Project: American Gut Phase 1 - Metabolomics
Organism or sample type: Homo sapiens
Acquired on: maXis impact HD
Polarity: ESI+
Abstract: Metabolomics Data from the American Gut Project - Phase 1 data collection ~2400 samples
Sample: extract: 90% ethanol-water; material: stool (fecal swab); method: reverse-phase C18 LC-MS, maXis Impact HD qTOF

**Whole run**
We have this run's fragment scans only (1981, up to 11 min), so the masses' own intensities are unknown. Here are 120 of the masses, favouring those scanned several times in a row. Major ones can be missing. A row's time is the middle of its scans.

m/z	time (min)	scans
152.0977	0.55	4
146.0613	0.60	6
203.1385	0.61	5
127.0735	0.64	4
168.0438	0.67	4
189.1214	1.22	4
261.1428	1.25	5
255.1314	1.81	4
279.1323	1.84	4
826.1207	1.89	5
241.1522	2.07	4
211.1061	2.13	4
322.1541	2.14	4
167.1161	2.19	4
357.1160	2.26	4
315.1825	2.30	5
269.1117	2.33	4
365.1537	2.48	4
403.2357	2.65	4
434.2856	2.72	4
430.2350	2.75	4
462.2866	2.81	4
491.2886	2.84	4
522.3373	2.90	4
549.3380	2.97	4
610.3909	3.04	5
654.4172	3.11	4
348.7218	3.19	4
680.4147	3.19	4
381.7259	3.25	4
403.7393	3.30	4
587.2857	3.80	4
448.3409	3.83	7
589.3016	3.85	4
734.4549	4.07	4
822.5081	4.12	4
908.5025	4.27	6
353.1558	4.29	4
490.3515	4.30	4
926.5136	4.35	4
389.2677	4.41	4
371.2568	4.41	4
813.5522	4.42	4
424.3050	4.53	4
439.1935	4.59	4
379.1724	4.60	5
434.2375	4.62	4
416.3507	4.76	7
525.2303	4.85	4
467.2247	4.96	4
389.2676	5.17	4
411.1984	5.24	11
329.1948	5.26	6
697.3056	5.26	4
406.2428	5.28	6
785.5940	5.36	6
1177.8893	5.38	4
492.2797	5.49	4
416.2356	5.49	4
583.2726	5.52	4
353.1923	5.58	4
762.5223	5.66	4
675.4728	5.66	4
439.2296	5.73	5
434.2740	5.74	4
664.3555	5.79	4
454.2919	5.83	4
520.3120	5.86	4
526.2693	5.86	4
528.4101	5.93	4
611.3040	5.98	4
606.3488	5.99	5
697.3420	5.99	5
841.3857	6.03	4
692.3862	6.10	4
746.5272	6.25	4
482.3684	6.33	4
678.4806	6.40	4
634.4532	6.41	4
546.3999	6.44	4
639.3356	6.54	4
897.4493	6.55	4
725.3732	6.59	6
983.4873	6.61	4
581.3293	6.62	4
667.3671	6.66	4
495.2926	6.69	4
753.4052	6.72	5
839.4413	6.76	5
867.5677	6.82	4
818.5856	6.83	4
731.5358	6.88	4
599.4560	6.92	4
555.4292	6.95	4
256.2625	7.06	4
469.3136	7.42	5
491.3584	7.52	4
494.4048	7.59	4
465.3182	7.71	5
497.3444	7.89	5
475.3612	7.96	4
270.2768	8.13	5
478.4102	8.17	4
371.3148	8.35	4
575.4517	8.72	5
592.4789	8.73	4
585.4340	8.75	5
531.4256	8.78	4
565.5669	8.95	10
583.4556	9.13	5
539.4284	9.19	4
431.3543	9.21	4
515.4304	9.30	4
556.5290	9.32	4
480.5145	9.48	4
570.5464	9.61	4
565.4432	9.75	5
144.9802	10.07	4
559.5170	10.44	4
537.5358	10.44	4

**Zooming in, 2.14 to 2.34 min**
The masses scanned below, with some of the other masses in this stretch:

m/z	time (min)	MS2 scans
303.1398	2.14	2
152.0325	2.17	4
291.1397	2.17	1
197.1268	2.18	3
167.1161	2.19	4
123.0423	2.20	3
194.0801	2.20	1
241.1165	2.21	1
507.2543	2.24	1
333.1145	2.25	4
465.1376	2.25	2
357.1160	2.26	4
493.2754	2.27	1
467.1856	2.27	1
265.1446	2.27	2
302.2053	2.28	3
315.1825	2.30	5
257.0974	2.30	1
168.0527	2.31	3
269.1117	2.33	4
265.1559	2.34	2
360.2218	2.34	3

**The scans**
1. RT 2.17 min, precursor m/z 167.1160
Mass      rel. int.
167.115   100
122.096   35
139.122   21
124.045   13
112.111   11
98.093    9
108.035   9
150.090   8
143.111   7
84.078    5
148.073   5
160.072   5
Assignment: Tentative composition C9H15N2O+. Possibly formed in the source. (p = 0.82).
Assigned peaks:
- 112.111 = C7H14N+ loss of C2HNO
- 122.096 = C8H12N+ loss of CH3NO
- 139.122 = C8H15N2+ loss of CO
- 150.090 = C9H12NO+ loss of NH3
- 167.115 = C9H15N2O+ precursor

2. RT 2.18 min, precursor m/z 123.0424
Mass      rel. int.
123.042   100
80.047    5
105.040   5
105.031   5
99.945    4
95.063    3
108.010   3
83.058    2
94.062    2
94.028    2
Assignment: Tentative composition C7H7O2+. This scan alone may not settle the call.

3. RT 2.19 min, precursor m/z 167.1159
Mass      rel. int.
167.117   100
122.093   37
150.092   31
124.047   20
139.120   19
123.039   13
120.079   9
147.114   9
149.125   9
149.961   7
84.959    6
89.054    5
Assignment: Tentative composition C9H15N2O+. Possibly formed in the source.

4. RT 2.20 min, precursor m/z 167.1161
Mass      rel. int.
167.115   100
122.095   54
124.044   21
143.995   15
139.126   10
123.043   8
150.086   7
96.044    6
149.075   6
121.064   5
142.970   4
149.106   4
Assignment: Tentative composition C9H15N2O+. Possibly formed in the source.

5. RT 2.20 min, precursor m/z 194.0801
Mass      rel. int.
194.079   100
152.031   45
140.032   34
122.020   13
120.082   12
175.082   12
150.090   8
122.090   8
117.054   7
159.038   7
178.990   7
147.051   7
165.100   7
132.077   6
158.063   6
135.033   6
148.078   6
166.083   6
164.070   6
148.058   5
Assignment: Composition C10H12NO3+; not identified further. Another ion of the same compound would help confirm this.

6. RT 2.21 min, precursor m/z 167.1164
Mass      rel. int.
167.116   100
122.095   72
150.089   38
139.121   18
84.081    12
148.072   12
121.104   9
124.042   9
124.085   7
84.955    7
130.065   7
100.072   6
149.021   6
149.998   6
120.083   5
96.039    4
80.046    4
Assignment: Tentative composition C9H15N2O+. Possibly formed in the source. (p = 0.83).
Assigned peaks:
- 84.081 = C5H10N+ loss of C4H5NO
- 122.095 = C8H12N+ loss of CH3NO
- 139.121 = C8H15N2+ loss of CO
- 150.089 = C9H12NO+ loss of NH3
- 167.116 = C9H15N2O+ precursor

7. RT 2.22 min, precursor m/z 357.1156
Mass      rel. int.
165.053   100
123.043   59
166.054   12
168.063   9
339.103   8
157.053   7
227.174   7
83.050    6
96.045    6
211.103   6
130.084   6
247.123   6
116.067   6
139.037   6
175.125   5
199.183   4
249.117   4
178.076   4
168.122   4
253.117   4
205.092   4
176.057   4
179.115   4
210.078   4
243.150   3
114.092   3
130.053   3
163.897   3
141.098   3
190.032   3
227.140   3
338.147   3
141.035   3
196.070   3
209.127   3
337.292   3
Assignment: C16H21O9+; most likely C16H20O9 as [M+H]+. No structure assigned. (p = 0.91). Class: Organooxygen compounds. This scan alone may not settle the call.
Candidates for C16H20O9 [M+H]+, with the chance of each:
- O=C(CCc1ccc(O)c(O)c1)OC1CC(O)(C(=O)O)CC(O)C1O 0.16
- none of these 0.84
Assigned peaks:
- 83.050 = C5H7O+
- 123.043 = C7H7O2+
- 139.037 = C7H7O3+
- 165.053 = C9H9O3+
- 339.103 = C16H19O8+ loss of H2O

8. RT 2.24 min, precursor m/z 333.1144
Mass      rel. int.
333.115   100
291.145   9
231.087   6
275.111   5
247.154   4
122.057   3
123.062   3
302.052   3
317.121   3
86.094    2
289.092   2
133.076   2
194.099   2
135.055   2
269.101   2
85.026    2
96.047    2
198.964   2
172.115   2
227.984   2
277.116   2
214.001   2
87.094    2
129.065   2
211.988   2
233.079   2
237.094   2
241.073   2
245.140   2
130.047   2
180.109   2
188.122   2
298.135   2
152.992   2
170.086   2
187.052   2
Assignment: Tentative composition C12H22NaO9+. This scan alone may not settle the call.

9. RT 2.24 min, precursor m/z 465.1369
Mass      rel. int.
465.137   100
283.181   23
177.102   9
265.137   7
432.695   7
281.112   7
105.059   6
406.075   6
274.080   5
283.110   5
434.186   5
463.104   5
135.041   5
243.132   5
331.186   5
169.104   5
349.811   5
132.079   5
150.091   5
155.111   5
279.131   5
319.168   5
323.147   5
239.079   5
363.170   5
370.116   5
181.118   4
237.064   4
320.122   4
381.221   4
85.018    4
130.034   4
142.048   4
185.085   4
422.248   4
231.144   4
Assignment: Tentative composition C20H26NaO11+. This scan alone may not settle the call.

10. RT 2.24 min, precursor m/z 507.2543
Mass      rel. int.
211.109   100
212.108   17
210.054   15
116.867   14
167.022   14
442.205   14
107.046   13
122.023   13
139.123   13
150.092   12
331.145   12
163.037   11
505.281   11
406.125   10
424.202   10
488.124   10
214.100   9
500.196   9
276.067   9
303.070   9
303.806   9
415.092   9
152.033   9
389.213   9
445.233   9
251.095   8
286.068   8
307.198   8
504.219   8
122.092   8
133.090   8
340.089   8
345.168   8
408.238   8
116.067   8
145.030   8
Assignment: Tentative composition C23H35N6O7+. Another ion of the same compound would help confirm this. (p = 0.55).
Assigned peaks:
- 122.023 = C6H4NO2+
- 122.092 = C3H12N3O2+
- 139.123 = C8H15N2+
- 152.033 = C7H6NO3+
- 163.037 = C9H7O3+
- 210.054 = C13H8NO2+
- 211.109 = C15H15O+
- 251.095 = C7H15N4O6+
- 286.068 = C15H12NO5+
- 303.070 = C13H11N4O5+
- 307.198 = C17H27N2O3+
- 340.089 = C12H14N5O7+
- 424.202 = C20H30N3O7+ loss of C3H5N3
- 442.205 = C22H28N5O5+

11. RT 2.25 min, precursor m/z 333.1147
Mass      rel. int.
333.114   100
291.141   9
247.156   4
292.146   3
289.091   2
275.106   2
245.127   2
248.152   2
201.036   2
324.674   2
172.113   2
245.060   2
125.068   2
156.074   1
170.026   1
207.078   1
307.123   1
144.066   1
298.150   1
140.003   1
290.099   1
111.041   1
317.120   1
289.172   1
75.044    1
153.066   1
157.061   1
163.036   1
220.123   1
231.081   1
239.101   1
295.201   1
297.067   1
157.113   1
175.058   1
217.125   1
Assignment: Tentative composition C12H22NaO9+. This scan alone may not settle the call.

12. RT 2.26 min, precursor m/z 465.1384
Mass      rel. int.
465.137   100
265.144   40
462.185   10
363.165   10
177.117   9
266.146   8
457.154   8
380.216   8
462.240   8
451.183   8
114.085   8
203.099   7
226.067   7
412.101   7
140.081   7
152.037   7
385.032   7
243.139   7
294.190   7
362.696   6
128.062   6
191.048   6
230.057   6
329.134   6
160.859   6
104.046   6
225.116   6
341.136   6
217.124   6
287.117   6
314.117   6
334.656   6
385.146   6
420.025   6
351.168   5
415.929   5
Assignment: Tentative composition C20H26NaO11+. This scan alone may not settle the call.

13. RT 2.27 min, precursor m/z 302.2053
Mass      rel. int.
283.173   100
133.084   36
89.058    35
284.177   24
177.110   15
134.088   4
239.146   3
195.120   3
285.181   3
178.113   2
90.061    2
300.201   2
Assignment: Likely magnesium adduct ion: MgC16H31O2Na+. (p = 0.53)

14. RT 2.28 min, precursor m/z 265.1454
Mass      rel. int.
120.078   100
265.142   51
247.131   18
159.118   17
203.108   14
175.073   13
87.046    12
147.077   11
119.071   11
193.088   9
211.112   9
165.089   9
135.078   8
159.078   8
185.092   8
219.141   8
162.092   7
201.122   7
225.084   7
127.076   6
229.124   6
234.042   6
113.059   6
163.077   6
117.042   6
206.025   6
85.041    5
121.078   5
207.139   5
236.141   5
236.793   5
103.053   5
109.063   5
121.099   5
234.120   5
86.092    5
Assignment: Tentative composition C15H21O4+. (p = 0.53).
Assigned peaks:
- 103.053 = C8H7+
- 109.063 = C7H9O+
- 113.059 = C6H9O2+
- 119.071 = C5H11O3+
- 121.099 = C9H13+
- 127.076 = C7H11O2+
- 135.078 = C9H11O+
- 159.078 = C11H11O+
- 165.089 = C10H13O2+
- 175.073 = C11H11O2+ loss of C4H10O2
- 211.112 = C15H15O+ loss of 3 H2O
- 247.131 = C15H19O3+ loss of H2O
- 265.142 = C15H21O4+ precursor

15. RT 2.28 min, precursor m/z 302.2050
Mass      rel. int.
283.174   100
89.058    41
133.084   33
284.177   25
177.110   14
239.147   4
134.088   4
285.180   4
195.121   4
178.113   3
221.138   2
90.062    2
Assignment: Likely magnesium adduct ion: MgC16H31O2Na+. (p = 0.53)

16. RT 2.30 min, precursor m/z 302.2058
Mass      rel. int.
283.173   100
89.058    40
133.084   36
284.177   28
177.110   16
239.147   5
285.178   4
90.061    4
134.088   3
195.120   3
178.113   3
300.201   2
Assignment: Likely magnesium adduct ion: MgC16H31O2Na+. (p = 0.53)

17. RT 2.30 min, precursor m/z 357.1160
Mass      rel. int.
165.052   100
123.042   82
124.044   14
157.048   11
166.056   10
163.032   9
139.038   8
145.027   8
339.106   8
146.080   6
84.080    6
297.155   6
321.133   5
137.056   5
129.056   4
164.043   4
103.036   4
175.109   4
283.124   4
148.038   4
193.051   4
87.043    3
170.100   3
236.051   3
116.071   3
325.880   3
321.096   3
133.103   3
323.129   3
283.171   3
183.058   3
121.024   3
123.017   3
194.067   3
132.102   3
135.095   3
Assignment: C16H21O9+; most likely C16H20O9 as [M+H]+. No structure assigned. (p = 0.93). Class: Organooxygen compounds.
Candidates for C16H20O9 [M+H]+, with the chance of each:
- O=C(CCc1ccc(O)c(O)c1)OC1CC(O)(C(=O)O)CC(O)C1O 0.17
- none of these 0.83
Assigned peaks:
- 103.036 = C4H7O3+
- 123.042 = C7H7O2+
- 139.038 = C7H7O3+
- 145.027 = C9H5O2+
- 157.048 = C7H9O4+
- 165.052 = C9H9O3+
- 339.106 = C16H19O8+ loss of H2O

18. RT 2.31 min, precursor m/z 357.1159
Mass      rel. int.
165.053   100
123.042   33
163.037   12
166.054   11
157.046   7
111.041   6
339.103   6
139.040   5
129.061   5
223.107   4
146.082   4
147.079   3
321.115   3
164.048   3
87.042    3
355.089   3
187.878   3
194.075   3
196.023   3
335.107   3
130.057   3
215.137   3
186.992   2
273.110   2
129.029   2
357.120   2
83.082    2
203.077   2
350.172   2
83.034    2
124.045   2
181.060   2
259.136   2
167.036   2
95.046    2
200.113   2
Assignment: C16H21O9+; most likely C16H20O9 as [M+H]+. No structure assigned. (p = 0.93).
Candidates for C16H20O9 [M+H]+, with the chance of each:
- O=C(CCc1ccc(O)c(O)c1)OC1CC(O)(C(=O)O)CC(O)C1O 0.17
- none of these 0.83
Assigned peaks:
- 123.042 = C7H7O2+
- 157.046 = C7H9O4+
- 163.037 = C9H7O3+
- 165.053 = C9H9O3+
- 339.103 = C16H19O8+ loss of H2O

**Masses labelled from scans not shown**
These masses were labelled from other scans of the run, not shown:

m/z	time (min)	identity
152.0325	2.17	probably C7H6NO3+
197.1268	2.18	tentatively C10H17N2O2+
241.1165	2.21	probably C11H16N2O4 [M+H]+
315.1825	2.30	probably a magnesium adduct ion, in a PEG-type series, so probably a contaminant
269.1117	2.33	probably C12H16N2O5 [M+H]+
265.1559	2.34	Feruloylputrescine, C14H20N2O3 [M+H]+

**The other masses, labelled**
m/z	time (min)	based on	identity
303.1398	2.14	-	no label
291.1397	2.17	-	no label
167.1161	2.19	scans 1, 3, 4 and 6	tentatively C9H15N2O+
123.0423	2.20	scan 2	tentatively C7H7O2+
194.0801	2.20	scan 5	probably C10H12NO3+
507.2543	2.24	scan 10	tentatively C23H35N6O7+
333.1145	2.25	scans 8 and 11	tentatively C12H22NaO9+
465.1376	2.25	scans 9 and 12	tentatively C20H26NaO11+
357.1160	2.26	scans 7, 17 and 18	probably C16H20O9 [M+H]+
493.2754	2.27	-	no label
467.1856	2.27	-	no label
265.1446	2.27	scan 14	tentatively C15H21O4+
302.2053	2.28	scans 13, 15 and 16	probably a magnesium adduct ion
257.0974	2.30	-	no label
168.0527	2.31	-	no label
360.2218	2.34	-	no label